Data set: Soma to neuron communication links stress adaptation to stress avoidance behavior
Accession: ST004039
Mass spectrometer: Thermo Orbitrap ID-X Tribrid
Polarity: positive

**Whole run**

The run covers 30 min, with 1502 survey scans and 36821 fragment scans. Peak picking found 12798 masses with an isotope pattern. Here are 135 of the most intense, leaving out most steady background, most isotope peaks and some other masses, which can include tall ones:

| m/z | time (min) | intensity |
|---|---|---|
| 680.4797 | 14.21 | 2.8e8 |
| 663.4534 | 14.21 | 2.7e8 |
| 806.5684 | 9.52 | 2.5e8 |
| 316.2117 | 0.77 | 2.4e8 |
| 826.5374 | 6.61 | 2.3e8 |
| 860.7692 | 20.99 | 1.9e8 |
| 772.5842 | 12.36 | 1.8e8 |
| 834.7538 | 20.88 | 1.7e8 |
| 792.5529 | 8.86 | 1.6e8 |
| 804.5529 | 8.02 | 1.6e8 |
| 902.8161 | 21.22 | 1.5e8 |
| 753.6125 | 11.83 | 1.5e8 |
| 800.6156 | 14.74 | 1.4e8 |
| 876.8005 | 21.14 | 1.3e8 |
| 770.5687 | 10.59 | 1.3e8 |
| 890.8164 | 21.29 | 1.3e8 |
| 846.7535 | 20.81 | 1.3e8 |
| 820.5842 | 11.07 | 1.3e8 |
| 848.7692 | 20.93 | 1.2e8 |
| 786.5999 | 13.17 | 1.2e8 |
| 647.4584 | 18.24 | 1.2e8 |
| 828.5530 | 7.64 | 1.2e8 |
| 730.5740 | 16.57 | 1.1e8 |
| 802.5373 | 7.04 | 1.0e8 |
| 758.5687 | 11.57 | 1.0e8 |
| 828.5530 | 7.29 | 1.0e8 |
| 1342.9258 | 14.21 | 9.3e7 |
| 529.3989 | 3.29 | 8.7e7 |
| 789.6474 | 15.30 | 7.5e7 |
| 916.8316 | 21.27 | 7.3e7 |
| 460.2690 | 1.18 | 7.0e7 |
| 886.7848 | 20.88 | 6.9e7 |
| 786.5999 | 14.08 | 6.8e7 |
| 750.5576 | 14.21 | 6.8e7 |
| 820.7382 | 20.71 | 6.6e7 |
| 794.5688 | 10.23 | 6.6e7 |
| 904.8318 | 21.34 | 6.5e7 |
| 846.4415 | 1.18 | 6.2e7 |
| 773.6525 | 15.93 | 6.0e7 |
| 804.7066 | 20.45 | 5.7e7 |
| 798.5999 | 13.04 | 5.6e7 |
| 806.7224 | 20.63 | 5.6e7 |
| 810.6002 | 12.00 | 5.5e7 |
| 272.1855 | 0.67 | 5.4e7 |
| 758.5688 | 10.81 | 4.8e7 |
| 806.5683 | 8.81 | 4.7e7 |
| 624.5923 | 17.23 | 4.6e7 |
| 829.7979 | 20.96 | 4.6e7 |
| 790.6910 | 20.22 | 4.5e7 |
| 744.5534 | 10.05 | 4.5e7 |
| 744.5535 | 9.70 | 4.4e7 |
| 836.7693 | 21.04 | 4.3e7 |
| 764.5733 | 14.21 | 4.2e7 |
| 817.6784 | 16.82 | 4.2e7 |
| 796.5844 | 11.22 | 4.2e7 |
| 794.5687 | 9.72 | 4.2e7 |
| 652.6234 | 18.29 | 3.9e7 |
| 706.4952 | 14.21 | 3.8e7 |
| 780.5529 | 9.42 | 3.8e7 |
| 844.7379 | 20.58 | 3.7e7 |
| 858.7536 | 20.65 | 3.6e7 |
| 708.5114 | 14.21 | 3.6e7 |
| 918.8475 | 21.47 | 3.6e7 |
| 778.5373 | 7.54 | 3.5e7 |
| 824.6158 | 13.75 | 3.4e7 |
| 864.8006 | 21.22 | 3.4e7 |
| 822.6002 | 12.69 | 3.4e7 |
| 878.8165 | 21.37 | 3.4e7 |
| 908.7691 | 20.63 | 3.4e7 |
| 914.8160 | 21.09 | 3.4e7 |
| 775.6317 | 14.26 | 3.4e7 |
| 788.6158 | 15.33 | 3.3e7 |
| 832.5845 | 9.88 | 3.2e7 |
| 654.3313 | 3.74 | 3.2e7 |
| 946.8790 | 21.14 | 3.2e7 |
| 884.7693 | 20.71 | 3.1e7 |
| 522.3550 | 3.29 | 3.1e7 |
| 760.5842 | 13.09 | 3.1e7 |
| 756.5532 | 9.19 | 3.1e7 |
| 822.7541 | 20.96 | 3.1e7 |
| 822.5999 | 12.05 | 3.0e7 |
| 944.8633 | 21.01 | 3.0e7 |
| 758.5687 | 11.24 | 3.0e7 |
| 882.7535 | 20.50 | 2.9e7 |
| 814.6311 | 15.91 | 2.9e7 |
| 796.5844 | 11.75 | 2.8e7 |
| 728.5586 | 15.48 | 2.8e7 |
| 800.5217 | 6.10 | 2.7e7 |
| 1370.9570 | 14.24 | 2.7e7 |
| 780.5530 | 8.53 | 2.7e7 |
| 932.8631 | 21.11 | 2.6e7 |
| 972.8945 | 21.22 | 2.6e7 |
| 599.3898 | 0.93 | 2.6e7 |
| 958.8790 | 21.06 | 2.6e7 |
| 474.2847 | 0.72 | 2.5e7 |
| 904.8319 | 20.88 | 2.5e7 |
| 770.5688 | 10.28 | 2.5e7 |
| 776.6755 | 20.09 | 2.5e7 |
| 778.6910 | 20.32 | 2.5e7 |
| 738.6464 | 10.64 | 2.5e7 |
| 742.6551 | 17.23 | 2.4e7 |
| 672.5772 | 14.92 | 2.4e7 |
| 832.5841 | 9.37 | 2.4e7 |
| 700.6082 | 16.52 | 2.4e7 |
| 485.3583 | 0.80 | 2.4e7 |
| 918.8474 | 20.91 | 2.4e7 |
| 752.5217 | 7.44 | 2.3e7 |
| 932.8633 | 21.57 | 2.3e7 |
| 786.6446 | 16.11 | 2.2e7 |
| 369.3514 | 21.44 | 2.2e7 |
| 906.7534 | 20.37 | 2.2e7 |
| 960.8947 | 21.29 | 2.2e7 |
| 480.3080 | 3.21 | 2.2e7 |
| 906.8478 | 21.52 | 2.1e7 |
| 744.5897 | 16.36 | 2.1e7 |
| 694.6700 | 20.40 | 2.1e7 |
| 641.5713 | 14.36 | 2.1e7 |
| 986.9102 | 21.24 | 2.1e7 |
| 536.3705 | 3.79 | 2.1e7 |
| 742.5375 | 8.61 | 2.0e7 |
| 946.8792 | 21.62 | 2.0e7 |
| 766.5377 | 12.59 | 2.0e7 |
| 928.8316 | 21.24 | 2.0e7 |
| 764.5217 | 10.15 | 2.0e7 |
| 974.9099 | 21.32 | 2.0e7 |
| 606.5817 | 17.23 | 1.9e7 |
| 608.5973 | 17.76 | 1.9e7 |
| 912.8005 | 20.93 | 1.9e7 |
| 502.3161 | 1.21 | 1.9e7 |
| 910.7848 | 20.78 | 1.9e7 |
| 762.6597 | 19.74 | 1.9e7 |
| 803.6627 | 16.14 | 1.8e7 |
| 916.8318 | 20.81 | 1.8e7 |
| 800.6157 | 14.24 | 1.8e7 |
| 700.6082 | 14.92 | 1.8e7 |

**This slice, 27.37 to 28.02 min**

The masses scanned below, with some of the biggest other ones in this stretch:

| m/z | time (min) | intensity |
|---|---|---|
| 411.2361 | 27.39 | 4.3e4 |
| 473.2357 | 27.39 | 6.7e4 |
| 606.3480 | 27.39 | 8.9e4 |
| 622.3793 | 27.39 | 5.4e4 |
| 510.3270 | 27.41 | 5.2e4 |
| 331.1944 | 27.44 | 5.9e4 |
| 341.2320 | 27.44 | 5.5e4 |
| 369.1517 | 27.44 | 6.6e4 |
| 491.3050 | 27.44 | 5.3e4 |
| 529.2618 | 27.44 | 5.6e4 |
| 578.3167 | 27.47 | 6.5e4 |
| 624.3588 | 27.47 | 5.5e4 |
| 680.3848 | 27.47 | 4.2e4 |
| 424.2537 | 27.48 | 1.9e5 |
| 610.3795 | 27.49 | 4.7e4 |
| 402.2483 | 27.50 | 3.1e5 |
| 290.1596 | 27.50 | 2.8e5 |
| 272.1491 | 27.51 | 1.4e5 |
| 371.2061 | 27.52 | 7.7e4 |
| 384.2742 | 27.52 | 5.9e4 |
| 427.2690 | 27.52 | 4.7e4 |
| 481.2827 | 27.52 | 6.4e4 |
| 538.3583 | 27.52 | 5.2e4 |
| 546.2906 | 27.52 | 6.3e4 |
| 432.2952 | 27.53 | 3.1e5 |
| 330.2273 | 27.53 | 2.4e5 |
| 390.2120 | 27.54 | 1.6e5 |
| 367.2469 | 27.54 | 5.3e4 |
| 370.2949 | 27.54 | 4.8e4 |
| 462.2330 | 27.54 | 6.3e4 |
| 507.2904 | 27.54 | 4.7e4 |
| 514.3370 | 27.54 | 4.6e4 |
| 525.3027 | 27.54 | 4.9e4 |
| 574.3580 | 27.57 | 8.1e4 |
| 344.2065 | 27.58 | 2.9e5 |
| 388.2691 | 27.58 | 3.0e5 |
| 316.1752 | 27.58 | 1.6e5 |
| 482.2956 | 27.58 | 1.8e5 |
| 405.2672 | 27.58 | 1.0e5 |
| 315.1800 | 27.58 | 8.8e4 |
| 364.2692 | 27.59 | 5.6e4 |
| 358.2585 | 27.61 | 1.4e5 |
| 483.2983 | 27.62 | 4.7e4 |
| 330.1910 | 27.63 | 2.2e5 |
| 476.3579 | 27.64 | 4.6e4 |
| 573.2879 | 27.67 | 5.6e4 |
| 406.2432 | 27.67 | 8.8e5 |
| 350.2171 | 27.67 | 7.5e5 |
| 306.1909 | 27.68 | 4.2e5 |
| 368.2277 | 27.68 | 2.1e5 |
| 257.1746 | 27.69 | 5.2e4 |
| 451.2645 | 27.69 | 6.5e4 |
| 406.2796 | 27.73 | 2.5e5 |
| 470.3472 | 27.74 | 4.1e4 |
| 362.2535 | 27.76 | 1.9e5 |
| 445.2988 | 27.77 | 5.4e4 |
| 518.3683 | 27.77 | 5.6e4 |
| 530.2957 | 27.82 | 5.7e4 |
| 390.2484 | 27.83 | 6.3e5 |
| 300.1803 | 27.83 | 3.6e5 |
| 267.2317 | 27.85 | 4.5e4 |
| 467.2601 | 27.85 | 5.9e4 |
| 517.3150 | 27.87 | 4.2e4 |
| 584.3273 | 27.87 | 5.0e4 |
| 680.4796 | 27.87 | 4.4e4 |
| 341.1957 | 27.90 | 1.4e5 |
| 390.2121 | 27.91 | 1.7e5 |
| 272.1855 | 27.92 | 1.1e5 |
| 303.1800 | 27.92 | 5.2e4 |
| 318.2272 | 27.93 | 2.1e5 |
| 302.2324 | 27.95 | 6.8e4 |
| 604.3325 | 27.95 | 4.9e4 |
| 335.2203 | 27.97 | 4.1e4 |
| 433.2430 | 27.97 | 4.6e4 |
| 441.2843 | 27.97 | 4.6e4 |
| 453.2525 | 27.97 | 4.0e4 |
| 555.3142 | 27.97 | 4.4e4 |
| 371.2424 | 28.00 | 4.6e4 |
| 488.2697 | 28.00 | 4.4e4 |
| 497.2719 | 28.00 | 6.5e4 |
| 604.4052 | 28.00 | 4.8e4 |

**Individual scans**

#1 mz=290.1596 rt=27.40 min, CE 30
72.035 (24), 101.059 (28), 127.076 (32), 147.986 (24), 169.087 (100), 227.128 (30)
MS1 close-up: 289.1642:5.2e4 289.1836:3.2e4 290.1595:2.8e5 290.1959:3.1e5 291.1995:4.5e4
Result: The ion is C13H24NO6+. A better scan would help confirm this. The spectrum may be mixed.

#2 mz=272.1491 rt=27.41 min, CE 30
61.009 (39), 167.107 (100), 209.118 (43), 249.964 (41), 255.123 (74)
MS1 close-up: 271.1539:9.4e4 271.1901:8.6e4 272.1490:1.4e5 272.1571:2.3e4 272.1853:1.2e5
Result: Ion formula probably C13H22NO5+. The spectrum may be mixed.

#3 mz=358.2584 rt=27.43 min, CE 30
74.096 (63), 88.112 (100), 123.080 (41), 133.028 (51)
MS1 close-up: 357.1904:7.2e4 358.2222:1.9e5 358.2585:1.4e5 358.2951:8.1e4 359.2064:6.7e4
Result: Ion formula probably C19H36NO5+. A better scan would help confirm this. Estimated probability 0.88. The spectrum may be mixed.
Assigned peaks:
m/z 133.028 C8H5O2+
m/z 123.080 C8H11O+
m/z 88.112 C5H14N+
m/z 74.096 C4H12N+

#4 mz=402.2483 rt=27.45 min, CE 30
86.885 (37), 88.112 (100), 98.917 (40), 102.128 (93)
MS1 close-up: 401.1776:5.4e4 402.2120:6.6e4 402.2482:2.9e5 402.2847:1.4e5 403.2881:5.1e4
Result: Ion formula probably C20H36NO7+. This ion alone may not settle the call. Estimated probability 0.83.
Assigned peaks:
m/z 102.128 C6H16N+
m/z 88.112 C5H14N+

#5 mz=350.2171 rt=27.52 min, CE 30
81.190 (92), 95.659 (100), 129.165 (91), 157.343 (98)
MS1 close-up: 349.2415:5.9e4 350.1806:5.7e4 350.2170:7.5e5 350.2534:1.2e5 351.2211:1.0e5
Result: The ion is C16H32NO7+. A better scan would help confirm this. Much of the strong signal is not assigned to this ion.

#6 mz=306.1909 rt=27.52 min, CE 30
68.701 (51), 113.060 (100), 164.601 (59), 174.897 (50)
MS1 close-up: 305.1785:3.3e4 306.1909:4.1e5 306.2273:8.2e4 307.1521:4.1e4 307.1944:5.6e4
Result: Ion formula probably C14H28NO6+. A better scan would help confirm this. Much of the strong signal is not assigned to this ion.

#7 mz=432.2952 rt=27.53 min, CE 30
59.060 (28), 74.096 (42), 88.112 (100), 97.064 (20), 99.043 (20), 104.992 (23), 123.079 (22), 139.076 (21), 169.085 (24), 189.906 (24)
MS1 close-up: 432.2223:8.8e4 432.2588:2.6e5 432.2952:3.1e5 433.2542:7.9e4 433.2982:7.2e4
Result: Ion formula probably C22H42NO7+. A better scan would help confirm this. Estimated probability 0.71. The spectrum may be mixed.
Assigned peaks:
m/z 169.085 C9H13O3+
m/z 99.043 C5H7O2+
m/z 97.064 C6H9O+
m/z 88.112 C5H14N+
m/z 74.096 C4H12N+

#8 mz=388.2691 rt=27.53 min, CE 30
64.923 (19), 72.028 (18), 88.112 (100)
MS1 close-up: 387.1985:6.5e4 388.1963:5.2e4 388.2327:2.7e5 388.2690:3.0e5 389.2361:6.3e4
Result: Ion formula probably C20H38NO6+. A better scan would help confirm this. Estimated probability 0.88. The spectrum may be mixed.
Assigned peaks:
m/z 88.112 C5H14N+

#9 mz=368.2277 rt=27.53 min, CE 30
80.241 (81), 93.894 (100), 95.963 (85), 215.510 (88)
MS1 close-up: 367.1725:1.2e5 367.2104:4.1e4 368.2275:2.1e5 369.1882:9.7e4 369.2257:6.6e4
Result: Ion formula probably C16H34NO8+. This ion alone may not settle the call. Much of the strong signal is not assigned to this ion.

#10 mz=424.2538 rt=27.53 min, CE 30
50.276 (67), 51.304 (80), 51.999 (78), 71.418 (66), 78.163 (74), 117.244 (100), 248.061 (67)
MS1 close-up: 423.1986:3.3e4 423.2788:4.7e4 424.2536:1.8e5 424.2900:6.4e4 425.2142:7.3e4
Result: Ion formula probably C19H38NO9+. This ion alone may not settle the call. Much of the strong signal is not assigned to this ion.

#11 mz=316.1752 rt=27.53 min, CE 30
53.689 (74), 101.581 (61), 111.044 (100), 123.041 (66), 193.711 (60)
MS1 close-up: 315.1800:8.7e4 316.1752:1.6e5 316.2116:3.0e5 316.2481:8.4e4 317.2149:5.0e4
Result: Ion formula probably C15H26NO6+. A better scan would help confirm this. Much of the strong signal is not assigned to this ion. The spectrum may be mixed.

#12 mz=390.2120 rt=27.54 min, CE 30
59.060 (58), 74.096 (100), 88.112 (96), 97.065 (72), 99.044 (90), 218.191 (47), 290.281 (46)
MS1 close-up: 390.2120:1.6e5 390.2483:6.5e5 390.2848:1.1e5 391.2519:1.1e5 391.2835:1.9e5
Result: Ion formula probably C18H32NO8+. Estimated probability 0.53. The spectrum may be mixed.
Assigned peaks:
m/z 99.044 C5H7O2+
m/z 97.065 C6H9O+
m/z 88.112 C5H14N+
m/z 74.096 C4H12N+

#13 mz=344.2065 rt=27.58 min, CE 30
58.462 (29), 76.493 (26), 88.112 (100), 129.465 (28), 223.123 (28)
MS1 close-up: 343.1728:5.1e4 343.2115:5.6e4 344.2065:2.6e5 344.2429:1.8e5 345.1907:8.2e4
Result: Ion formula probably C17H30NO6+. A better scan would help confirm this. Much of the strong signal is not assigned to this ion. The spectrum may be mixed.

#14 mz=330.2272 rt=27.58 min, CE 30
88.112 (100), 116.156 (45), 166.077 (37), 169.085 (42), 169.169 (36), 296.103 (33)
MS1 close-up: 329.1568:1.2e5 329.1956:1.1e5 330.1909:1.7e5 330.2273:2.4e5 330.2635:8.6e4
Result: Ion formula probably C17H32NO5+. Estimated probability 0.78. The spectrum may be mixed.
Assigned peaks:
m/z 169.085 C9H13O3+ (C8H19NO2 lost)
m/z 166.077 C13H10+•
m/z 88.112 C5H14N+

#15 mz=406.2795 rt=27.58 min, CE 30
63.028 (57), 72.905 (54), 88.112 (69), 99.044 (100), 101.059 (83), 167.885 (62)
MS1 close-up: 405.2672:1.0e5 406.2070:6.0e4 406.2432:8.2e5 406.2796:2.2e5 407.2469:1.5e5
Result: Ion formula probably C20H40NO7+. A better scan would help confirm this. Estimated probability 0.80. The spectrum may be mixed.
Assigned peaks:
m/z 101.059 C5H9O2+
m/z 99.044 C5H7O2+
m/z 88.112 C5H14N+

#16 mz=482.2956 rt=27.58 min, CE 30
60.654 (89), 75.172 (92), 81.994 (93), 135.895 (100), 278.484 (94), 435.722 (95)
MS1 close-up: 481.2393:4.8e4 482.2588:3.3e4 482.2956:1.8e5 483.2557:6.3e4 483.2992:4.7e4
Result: Ion formula probably C22H44NO10+. This ion alone may not settle the call. Much of the strong signal is not assigned to this ion.

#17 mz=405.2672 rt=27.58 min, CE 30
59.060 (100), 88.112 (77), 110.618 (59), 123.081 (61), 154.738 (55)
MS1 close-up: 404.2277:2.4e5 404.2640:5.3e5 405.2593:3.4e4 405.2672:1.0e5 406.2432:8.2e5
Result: Ion formula probably C20H38NO7+. What was isolated is the M+1 isotope of that ion. The spectrum may be mixed.

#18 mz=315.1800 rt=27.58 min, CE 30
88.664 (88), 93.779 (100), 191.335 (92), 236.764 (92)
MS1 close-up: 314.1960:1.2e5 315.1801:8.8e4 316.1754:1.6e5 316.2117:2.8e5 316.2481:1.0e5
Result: Ion formula probably C16H27O6+. A better scan would help confirm this. Much of the strong signal is not assigned to this ion. The spectrum may be mixed.

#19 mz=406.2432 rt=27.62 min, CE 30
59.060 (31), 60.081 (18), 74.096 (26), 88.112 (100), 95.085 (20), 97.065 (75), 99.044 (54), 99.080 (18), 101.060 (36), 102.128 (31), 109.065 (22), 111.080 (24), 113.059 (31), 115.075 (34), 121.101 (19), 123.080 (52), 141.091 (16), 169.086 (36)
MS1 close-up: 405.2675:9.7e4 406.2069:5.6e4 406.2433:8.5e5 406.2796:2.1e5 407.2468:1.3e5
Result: Ion formula probably C19H36NO8+. Estimated probability 0.76.
Assigned peaks:
m/z 169.086 C9H13O3+
m/z 141.091 C8H13O2+
m/z 123.080 C8H11O+
m/z 121.101 C9H13+
m/z 115.075 C6H11O2+
m/z 113.059 C6H9O2+
m/z 111.080 C7H11O+
m/z 109.065 C7H9O+
m/z 101.060 C5H9O2+
m/z 99.080 C6H11O+
m/z 99.044 C5H7O2+
m/z 97.065 C6H9O+
m/z 95.085 C7H11+

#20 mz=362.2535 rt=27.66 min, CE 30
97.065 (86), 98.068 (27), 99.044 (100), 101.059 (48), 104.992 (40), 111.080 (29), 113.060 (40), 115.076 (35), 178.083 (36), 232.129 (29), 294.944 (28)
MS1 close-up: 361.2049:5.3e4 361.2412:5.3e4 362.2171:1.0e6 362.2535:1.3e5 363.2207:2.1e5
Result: The ion is C18H36NO6+. Estimated probability 0.92.
Assigned peaks:
m/z 115.076 C6H11O2+
m/z 113.060 C6H9O2+
m/z 111.080 C7H11O+
m/z 101.059 C5H9O2+
m/z 99.044 C5H7O2+
m/z 97.065 C6H9O+

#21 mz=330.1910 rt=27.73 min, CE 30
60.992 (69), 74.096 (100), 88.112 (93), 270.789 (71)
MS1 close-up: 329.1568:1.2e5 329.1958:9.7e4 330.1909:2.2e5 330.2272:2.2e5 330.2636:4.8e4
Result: The ion is C16H28NO6+. Estimated probability 0.93.
Candidates for C16H27NO6 [M+H]+, with the chance of each:
Gabapentin enacarbil, CC(OC(=O)NCC1(CC(=O)O)CCCCC1)OC(=O)C(C)C (0.26)
none of these (0.74)
Assigned peaks:
m/z 88.112 C5H14N+
m/z 74.096 C4H12N+
m/z 60.992 CHO3+

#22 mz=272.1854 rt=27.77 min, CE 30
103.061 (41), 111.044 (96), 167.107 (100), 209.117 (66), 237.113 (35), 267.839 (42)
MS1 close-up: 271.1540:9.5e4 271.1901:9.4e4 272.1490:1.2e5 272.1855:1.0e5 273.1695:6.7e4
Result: The ion is C14H26NO4+. Estimated probability 0.92.
Assigned peaks:
m/z 209.117 C12H17O3+
m/z 167.107 C10H15O2+ (C4H11NO2 lost)
m/z 111.044 C6H7O2+ (C8H19NO2 lost)

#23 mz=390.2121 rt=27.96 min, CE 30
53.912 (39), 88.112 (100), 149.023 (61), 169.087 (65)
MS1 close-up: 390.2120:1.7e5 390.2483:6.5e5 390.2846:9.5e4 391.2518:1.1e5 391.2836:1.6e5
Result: Ion formula probably C18H32NO8+. A better scan would help confirm this. Estimated probability 0.80. The spectrum may be mixed.
Assigned peaks:
m/z 149.023 C8H5O3+

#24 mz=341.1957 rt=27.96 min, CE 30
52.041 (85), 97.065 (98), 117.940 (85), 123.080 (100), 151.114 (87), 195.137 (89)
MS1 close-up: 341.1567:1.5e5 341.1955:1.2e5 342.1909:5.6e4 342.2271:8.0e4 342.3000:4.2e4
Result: Ion formula probably C18H29O6+. Estimated probability 0.65. The spectrum may be mixed.
Assigned peaks:
m/z 195.137 C12H19O2+ (C6H10O4 lost)
m/z 123.080 C8H11O+
m/z 97.065 C6H9O+

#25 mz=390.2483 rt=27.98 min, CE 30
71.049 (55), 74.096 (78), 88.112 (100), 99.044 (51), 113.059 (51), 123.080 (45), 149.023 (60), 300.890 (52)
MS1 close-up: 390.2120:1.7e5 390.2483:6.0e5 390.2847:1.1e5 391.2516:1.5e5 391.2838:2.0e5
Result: Ion formula probably C19H36NO7+. Estimated probability 0.79.
Assigned peaks:
m/z 149.023 C8H5O3+
m/z 123.080 C8H11O+
m/z 113.059 C6H9O2+
m/z 99.044 C5H7O2+
m/z 88.112 C5H14N+
m/z 74.096 C4H12N+
m/z 71.049 C4H7O+

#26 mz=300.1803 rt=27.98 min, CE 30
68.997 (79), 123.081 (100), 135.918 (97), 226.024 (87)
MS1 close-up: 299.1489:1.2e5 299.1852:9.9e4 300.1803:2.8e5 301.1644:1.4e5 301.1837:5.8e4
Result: The ion is C15H26NO5+. A better scan would help confirm this. Much of the strong signal is not assigned to this ion.

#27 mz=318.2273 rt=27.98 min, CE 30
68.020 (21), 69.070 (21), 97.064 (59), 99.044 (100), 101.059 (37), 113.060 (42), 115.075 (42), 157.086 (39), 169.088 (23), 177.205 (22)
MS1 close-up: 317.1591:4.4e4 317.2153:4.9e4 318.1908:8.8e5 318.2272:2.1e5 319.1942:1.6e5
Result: Ion formula probably C16H32NO5+. Estimated probability 0.83. The spectrum may be mixed.
Assigned peaks:
m/z 157.086 C8H13O3+ (C8H19NO2 lost)
m/z 115.075 C6H11O2+
m/z 113.060 C6H9O2+
m/z 101.059 C5H9O2+
m/z 99.044 C5H7O2+
m/z 97.064 C6H9O+
m/z 69.070 C5H9+

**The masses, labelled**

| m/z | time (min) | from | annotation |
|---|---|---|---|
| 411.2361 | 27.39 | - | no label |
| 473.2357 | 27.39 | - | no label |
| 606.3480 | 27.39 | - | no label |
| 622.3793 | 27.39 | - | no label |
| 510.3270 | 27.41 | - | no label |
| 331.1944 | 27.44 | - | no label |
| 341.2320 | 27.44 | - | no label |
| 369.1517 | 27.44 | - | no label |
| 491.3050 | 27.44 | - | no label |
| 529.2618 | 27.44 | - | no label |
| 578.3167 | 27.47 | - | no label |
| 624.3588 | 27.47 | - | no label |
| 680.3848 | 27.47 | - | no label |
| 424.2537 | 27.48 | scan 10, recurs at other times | tentatively C19H38NO9+ (the spectrum may be mixed) (perhaps background, or a peak's tail) |
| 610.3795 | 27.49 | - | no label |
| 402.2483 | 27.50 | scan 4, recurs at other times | tentatively C20H36NO7+ (perhaps background, or a peak's tail) |
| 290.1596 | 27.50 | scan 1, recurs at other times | probably C13H24NO6+ (the spectrum may be mixed) (perhaps background, or a peak's tail) |
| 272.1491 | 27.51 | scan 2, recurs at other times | tentatively C13H22NO5+ (the spectrum may be mixed) (perhaps background, or a peak's tail) |
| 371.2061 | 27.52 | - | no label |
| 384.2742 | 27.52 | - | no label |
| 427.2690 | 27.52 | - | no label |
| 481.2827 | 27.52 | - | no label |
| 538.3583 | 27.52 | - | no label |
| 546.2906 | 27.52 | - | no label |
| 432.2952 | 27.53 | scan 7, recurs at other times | tentatively C22H42NO7+ (the spectrum may be mixed) (perhaps background, or a peak's tail) |
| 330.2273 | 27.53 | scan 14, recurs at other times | tentatively C17H32NO5+ (the spectrum may be mixed) (perhaps background, or a peak's tail) |
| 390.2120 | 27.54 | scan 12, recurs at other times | tentatively C18H32NO8+ (the spectrum may be mixed) (perhaps background, or a peak's tail) |
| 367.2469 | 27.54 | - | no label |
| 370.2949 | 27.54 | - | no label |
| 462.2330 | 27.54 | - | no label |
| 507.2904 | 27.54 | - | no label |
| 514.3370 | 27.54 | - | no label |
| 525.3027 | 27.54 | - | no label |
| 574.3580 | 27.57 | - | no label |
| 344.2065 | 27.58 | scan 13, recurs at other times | tentatively C17H30NO6+ (the spectrum may be mixed) (perhaps background, or a peak's tail) |
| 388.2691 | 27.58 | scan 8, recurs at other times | tentatively C20H38NO6+ (the spectrum may be mixed) (perhaps background, or a peak's tail) |
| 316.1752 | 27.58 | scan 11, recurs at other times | tentatively C15H26NO6+ (the spectrum may be mixed) (perhaps background, or a peak's tail) |
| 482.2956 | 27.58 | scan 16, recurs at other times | tentatively C22H44NO10+ (the spectrum may be mixed) (perhaps background, or a peak's tail) |
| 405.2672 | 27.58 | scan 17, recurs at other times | perhaps an isotope peak of C20H38NO7+ (perhaps background, or a peak's tail) |
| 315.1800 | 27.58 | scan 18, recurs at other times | tentatively C16H27O6+ (the spectrum may be mixed) (perhaps background, or a peak's tail) |
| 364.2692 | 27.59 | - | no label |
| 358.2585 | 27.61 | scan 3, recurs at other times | tentatively C19H36NO5+ (the spectrum may be mixed) (perhaps background, or a peak's tail) |
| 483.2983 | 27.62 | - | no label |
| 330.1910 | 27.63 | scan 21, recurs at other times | C16H28NO6+ (perhaps background, or a peak's tail) |
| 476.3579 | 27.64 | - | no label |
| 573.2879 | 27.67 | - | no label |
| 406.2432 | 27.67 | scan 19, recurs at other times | tentatively C19H36NO8+ (perhaps background, or a peak's tail) |
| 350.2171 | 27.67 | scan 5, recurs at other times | probably C16H32NO7+ (the spectrum may be mixed) (perhaps background, or a peak's tail) |
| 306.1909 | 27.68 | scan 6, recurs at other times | tentatively C14H28NO6+ (the spectrum may be mixed) (perhaps background, or a peak's tail) |
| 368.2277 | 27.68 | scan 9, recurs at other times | tentatively C16H34NO8+ (the spectrum may be mixed) (perhaps background, or a peak's tail) |
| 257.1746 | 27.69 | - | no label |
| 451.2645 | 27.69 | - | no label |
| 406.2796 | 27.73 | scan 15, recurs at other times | tentatively C20H40NO7+ (the spectrum may be mixed) (perhaps background, or a peak's tail) |
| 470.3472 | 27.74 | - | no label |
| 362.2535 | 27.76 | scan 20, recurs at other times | C18H36NO6+ (perhaps background, or a peak's tail) |
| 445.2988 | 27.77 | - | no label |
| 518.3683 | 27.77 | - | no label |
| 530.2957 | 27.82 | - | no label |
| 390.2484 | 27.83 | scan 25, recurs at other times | tentatively C19H36NO7+ (perhaps background, or a peak's tail) |
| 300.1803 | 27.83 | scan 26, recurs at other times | probably C15H26NO5+ (the spectrum may be mixed) (perhaps background, or a peak's tail) |
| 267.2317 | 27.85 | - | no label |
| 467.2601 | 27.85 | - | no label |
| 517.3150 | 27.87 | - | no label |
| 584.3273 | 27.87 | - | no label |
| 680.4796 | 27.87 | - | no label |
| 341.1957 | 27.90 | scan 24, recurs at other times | tentatively C18H29O6+ (the spectrum may be mixed) (perhaps background, or a peak's tail) |
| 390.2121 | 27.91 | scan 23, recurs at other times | tentatively C18H32NO8+ (the spectrum may be mixed) (perhaps background, or a peak's tail) |
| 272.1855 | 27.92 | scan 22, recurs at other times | C14H26NO4+ (perhaps background, or a peak's tail) |
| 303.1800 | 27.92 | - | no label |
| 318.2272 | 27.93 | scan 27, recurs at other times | tentatively C16H32NO5+ (the spectrum may be mixed) (perhaps background, or a peak's tail) |
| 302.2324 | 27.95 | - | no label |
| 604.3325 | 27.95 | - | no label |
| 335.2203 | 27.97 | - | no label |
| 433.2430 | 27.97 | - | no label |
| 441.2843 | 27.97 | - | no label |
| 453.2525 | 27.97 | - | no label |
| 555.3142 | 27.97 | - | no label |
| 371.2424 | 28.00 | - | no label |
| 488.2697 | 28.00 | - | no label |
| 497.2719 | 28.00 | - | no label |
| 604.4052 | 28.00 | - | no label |